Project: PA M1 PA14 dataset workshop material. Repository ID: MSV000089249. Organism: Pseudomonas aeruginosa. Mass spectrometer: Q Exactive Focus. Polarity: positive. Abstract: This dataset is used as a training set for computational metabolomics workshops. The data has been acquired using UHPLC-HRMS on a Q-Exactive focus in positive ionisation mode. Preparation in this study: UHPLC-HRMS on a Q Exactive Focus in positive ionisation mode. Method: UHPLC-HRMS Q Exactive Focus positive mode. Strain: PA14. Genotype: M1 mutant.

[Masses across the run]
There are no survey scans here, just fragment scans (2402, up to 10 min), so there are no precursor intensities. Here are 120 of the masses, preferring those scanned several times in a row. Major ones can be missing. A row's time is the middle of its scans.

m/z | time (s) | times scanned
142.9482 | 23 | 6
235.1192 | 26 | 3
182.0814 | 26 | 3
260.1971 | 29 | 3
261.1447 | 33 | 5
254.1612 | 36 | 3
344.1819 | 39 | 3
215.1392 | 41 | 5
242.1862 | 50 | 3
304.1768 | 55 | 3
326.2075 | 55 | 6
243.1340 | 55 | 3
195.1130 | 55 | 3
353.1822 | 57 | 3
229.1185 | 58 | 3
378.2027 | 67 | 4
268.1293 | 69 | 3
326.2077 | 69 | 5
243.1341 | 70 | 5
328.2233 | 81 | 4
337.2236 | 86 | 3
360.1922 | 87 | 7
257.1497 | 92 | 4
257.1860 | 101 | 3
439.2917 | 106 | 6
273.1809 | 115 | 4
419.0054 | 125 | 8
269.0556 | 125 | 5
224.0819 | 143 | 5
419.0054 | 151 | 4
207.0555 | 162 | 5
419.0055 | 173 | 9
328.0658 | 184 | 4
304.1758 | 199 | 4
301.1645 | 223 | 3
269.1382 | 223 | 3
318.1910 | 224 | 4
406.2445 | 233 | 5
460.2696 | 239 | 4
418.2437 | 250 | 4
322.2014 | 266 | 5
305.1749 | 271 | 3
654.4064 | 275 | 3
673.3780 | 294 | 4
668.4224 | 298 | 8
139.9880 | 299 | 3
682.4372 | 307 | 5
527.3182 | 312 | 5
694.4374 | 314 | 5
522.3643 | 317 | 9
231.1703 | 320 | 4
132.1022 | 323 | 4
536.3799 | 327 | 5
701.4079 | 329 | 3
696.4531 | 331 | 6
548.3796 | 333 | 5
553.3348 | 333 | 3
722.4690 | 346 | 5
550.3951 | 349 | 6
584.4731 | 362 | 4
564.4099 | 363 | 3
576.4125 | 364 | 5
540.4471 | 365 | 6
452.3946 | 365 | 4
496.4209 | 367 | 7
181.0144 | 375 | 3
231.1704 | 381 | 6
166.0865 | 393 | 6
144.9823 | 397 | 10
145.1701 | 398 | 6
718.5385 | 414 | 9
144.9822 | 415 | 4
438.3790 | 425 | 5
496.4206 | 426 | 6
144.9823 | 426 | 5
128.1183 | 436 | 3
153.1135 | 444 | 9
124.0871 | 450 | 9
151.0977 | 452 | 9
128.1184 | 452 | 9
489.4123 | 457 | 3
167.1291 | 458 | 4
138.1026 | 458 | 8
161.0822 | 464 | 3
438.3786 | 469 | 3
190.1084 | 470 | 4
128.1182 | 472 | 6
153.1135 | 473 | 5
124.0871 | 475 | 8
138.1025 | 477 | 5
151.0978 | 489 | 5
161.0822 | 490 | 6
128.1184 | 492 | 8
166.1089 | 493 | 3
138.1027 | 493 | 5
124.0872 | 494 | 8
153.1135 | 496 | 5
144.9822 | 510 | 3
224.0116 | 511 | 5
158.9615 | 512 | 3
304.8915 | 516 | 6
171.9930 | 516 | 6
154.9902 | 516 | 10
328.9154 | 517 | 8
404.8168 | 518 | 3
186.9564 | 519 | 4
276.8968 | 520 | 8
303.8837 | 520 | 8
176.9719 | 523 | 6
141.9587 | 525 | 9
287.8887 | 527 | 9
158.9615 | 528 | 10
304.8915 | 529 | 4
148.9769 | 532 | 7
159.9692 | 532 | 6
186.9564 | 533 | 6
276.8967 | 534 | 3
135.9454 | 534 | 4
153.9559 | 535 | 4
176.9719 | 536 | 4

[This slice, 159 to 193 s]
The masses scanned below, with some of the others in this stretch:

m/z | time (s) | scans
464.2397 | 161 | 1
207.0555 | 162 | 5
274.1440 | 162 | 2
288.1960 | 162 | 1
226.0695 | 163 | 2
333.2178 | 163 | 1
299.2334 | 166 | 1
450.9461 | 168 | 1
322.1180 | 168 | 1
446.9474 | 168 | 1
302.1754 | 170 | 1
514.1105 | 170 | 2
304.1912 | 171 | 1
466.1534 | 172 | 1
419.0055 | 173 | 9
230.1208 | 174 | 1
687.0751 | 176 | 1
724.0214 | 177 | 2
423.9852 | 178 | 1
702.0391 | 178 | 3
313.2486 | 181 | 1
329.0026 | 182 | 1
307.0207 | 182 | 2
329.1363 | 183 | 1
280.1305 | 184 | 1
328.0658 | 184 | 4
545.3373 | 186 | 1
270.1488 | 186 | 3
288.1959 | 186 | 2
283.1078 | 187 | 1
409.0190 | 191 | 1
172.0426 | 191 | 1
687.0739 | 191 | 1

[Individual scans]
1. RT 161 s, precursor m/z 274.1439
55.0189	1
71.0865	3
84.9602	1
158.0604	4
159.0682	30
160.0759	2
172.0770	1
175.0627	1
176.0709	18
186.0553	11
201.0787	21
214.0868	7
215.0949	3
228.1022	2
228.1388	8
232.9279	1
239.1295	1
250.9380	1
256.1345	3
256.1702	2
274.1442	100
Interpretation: C16H20NO3+; most likely C16H19NO3 as [M+H]+. No structure assigned.
Peak assignments: 274.1442 = C16H20NO3+ precursor; 256.1345 = C16H18NO2+ loss of H2O; 228.1388 = C15H18NO+ loss of CH2O2; 228.1022 = C14H14NO2+ loss of C2H6O; 215.0949 = C13H13NO2+•; 214.0868 = C13H12NO2+ loss of C3H8O; 201.0787 = C12H11NO2+•; 186.0553 = C11H8NO2+ loss of C5H12O; 176.0709 = C10H10NO2+ loss of C6H10O; 160.0759 = C10H10NO+ loss of C6H10O2; 159.0682 = C10H9NO+•; 158.0604 = C10H8NO+ loss of C6H12O2; 71.0865 = C5H11+
Ranked candidates for C16H19NO3 [M+H]+: 10% CCCCCC(=O)Cc1cc(=O)c2ccccc2n1O (in silico); 90% something else

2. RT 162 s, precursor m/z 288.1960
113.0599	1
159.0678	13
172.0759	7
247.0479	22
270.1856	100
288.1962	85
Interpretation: The ion is C18H26NO2+. Likely class: Quinolines and derivatives.
Peak assignments: 288.1962 = C18H26NO2+ precursor; 270.1856 = C18H24NO+ loss of H2O; 172.0759 = C11H10NO+ loss of C7H16O; 159.0678 = C10H9NO+•

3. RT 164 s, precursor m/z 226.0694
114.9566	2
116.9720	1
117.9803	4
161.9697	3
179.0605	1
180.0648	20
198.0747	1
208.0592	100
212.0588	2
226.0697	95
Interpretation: The ion is C13H9N2O2+. What was isolated is the M+1 isotope of that ion.

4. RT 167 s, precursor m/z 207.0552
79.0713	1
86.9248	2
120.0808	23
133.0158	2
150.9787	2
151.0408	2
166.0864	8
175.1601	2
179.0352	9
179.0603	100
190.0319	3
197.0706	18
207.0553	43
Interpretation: Likely phenazine-1-carboxylic acid, O=C(O)c1cccc2nc3ccccc3nc12 (C13H8N2O2, [M+H-H2O]+). A better scan would help confirm this.
Peak assignments: 207.0553 = C13H7N2O+ precursor; 179.0603 = C12H7N2+ loss of CO
Ranked candidates for C13H8N2O2 [M+H-H2O]+: 90% phenazine-1-carboxylic acid, O=C(O)c1cccc2nc3ccccc3nc12; 10% something else

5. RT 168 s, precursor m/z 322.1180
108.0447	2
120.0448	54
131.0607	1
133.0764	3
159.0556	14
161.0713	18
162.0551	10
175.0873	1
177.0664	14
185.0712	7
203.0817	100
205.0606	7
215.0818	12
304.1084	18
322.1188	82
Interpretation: C18H16N3O3+; most likely C18H15N3O3 as [M+H]+. No structure assigned.
Peak assignments: 322.1188 = C18H16N3O3+ precursor; 304.1084 = C18H14N3O2+ loss of H2O; 215.0818 = C12H11N2O2+ loss of C6H5NO; 205.0606 = C10H9N2O3+ loss of C8H7N; 203.0817 = C11H11N2O2+ loss of C7H5NO; 185.0712 = C11H9N2O+ loss of C7H7NO2; 177.0664 = C9H9N2O2+ loss of C9H7NO; 162.0551 = C9H8NO2+ loss of C9H8N2O; 161.0713 = C9H9N2O+ loss of C9H7NO2; 159.0556 = C9H7N2O+ loss of C9H9NO2; 120.0448 = C7H6NO+

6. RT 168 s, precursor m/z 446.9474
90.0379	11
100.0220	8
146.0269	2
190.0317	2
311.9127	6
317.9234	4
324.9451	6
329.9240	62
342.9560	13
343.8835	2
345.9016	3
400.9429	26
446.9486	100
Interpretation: Likely inorganic or metal-containing ion.

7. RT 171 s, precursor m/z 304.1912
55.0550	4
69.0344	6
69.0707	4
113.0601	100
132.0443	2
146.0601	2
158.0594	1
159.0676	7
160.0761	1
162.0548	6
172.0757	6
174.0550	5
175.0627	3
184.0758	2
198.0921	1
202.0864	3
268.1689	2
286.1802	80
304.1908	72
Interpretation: The ion is C18H26NO3+.
Peak assignments: 304.1908 = C18H26NO3+ precursor; 286.1802 = C18H24NO2+ loss of H2O; 174.0550 = C10H8NO2+ loss of C8H18O; 172.0757 = C11H10NO+ loss of C7H16O2; 162.0548 = C9H8NO2+ loss of C9H18O; 113.0601 = C6H9O2+ loss of C12H17NO; 69.0344 = C4H5O+

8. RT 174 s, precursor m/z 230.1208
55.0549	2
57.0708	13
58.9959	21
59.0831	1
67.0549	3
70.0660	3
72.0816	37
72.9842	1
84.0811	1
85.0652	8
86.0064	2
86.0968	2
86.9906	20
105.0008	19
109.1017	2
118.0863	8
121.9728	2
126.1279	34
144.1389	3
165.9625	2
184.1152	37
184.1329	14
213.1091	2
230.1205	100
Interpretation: The ion is C11H20NO2S+.
Peak assignments: 230.1205 = C11H20NO2S+ precursor; 184.1329 = C10H18NO2+ loss of CH2S; 184.1152 = C10H18NS+ loss of CH2O2; 144.1389 = C8H18NO+ loss of C3H2OS; 126.1279 = C8H16N+ loss of C3H4O2S; 118.0863 = C5H12NO2+ loss of C6H8S; 109.1017 = C8H13+ loss of C3H7NO2S; 105.0008 = C3H5O2S+ loss of C8H15N; 86.9906 = C3H3OS+ loss of C8H17NO; 86.0968 = C5H12N+ loss of C6H8O2S; 86.0064 = C3H4NS+ loss of C8H16O2; 85.0652 = C5H9O+ loss of C6H11NOS; 72.0816 = C4H10N+ loss of C7H10O2S; 70.0660 = C4H8N+ loss of C7H12O2S; 67.0549 = C5H7+ loss of C6H13NO2S; 58.9959 = C2H3S+ loss of C9H17NO2; 57.0708 = C4H9+ loss of C7H11NO2S; 55.0549 = C4H7+ loss of C7H13NO2S
Ranked candidates: 14% CCCCCCCC1=NC(C(=O)O)CS1 as [M+H]+ (in silico); 3% 2-(octanoylamino)-3-sulfanylpropanoic acid, CCCCCCCC(=O)NC(CS)C(=O)O as [M+H-H2O]+ (in silico); 83% something else

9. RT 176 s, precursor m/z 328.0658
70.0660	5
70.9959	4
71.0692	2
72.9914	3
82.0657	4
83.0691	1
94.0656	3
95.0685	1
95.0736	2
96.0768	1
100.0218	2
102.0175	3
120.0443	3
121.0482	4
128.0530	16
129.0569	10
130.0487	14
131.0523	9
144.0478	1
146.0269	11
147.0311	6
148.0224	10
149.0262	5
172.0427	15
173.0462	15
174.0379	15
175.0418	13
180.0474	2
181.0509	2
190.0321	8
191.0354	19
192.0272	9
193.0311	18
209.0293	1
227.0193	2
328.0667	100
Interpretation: Low-mass fragments fit 94.0656 C6H8N+, 82.0657 C5H8N+.

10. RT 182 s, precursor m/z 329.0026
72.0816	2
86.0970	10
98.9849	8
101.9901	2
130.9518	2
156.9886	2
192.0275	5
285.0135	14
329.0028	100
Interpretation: C13H10N2NaO3S2+; most likely C13H10N2O3S2 as [M+Na]+. No structure assigned. Likely class: Carboxylic acids and derivatives. Another ion of the same compound would help confirm this.
Peak assignments: 329.0028 = C13H10N2NaO3S2+ precursor; 285.0135 = C12H10N2NaOS2+ loss of CO2; 156.9886 = C5H5N2S2+ loss of C8H5NaO3

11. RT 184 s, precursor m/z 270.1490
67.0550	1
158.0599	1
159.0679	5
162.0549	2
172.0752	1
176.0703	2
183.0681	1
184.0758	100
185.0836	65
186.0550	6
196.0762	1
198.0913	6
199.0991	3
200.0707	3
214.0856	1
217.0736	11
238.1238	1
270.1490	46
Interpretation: Best formula C17H19NO2 as [M+H]+; not identified further.
Peak assignments: 270.1490 = C17H20NO2+ precursor; 198.0913 = C13H12NO+ loss of C4H8O; 186.0550 = C11H8NO2+ loss of C6H12; 185.0836 = C12H11NO+•; 184.0758 = C12H10NO+ loss of C5H10O

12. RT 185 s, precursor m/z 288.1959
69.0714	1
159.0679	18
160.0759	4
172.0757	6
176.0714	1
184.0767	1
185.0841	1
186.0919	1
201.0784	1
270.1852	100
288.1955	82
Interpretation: The ion is C18H26NO2+.
Peak assignments: 288.1955 = C18H26NO2+ precursor; 270.1852 = C18H24NO+ loss of H2O; 172.0757 = C11H10NO+ loss of C7H16O; 159.0679 = C10H9NO+•

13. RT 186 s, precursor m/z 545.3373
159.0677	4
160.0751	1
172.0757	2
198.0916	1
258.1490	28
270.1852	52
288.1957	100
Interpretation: Ranked ion formulas (unconfirmed): C34H45N2O4+, score 0.69. Top candidate: [M+H]+ of C34H44N2O4. If C34H45N2O4+: peaks explained: 288.1957 C18H26NO2+, 270.1852 C18H24NO+, 258.1490 C16H20NO2+.

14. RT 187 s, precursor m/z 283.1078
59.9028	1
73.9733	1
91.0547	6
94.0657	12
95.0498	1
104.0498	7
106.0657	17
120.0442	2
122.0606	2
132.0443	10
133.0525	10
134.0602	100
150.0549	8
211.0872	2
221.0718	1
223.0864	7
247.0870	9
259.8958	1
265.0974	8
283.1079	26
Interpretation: Tentatively (2-acetylphenyl)-(2-acetylphenyl)imino-oxidoazanium, CC(=O)c1ccccc1N=[N+]([O-])c1ccccc1C(C)=O (C16H14N2O3, [M+H]+).
Peak assignments: 283.1079 = C16H15N2O3+ precursor; 265.0974 = C16H13N2O2+ loss of H2O; 247.0870 = C16H11N2O+ loss of 2 H2O; 223.0864 = C14H11N2O+ loss of C2H4O2; 150.0549 = C8H8NO2+ loss of C8H7NO; 134.0602 = C8H8NO+ loss of C8H7NO2; 132.0443 = C8H6NO+ loss of C8H9NO2; 106.0657 = C7H8N+ loss of C9H7NO3; 104.0498 = C7H6N+ loss of C9H9NO3; 94.0657 = C6H8N+ loss of C10H7NO3; 91.0547 = C7H7+ loss of C9H8N2O3
Ranked candidates for C16H14N2O3 [M+H]+: 59% (2-acetylphenyl)-(2-acetylphenyl)imino-oxidoazanium, CC(=O)c1ccccc1N=[N+]([O-])c1ccccc1C(C)=O; 41% something else

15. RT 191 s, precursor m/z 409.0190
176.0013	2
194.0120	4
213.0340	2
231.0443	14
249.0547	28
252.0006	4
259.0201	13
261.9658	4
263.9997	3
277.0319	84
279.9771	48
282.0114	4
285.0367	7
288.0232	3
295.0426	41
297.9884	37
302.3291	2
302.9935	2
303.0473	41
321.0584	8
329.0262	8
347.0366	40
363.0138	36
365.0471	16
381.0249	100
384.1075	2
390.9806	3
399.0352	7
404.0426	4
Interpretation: Losses from the precursor: CO to 381.0249, CH2O2 to 363.0138, C5H7NO3 to 279.9771.

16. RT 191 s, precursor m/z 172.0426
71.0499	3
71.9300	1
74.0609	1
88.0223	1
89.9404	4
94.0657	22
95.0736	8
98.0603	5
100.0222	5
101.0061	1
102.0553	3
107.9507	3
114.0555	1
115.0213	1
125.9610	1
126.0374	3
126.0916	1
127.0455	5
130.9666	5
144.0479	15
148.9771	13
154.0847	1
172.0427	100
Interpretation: The ion is C7H10NO2S+.
Peak assignments: 172.0427 = C7H10NO2S+ precursor; 144.0479 = C6H10NOS+ loss of CO; 126.0374 = C6H8NS+ loss of CH2O2; 115.0213 = C5H7OS+ loss of C2H3NO; 102.0553 = C4H8NO2+ loss of C3H2S; 101.0061 = C4H5OS+ loss of C3H5NO; 100.0222 = C4H6NS+ loss of C3H4O2; 98.0603 = C5H8NO+ loss of C2H2OS; 94.0657 = C6H8N+ loss of CH2O2S; 88.0223 = C3H6NS+ loss of C4H4O2; 71.0499 = C4H7O+ loss of C3H3NOS

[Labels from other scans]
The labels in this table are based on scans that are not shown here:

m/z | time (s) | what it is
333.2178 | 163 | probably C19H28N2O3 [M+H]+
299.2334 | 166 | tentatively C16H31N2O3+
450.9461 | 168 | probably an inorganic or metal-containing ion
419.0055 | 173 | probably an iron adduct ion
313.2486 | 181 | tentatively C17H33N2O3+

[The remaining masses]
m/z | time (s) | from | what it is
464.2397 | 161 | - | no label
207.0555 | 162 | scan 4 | likely phenazine-1-carboxylic acid, C13H8N2O2 [M+H-H2O]+
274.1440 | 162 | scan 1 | probably C16H19NO3 [M+H]+
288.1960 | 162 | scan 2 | C18H26NO2+
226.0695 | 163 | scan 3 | perhaps an isotope peak of C13H9N2O2+
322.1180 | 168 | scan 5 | probably C18H15N3O3 [M+H]+
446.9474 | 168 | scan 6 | probably an inorganic or metal-containing ion
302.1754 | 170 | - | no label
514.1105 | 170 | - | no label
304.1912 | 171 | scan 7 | C18H26NO3+
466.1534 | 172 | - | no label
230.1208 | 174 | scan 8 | C11H20NO2S+
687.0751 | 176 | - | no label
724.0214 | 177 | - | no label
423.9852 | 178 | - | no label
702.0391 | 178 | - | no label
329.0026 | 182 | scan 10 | probably C13H10N2O3S2 [M+Na]+
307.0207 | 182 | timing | probably [M+H]+ of the molecule that gives 329.0026 (C13H10N2O3S2)
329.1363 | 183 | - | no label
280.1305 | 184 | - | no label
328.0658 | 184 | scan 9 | no label
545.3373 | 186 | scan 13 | no label
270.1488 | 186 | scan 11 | probably C17H19NO2 [M+H]+
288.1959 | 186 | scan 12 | C18H26NO2+
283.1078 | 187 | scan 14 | tentatively (2-acetylphenyl)-(2-acetylphenyl)imino-oxidoazanium, C16H14N2O3 [M+H]+
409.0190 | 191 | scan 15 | no label
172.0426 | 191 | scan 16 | C7H10NO2S+
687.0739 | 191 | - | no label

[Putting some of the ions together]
- At 182 s, 2 masses probably come from one molecule, C13H10N2O3S2: 329.0026 [M+Na]+ and 307.0207 [M+H]+.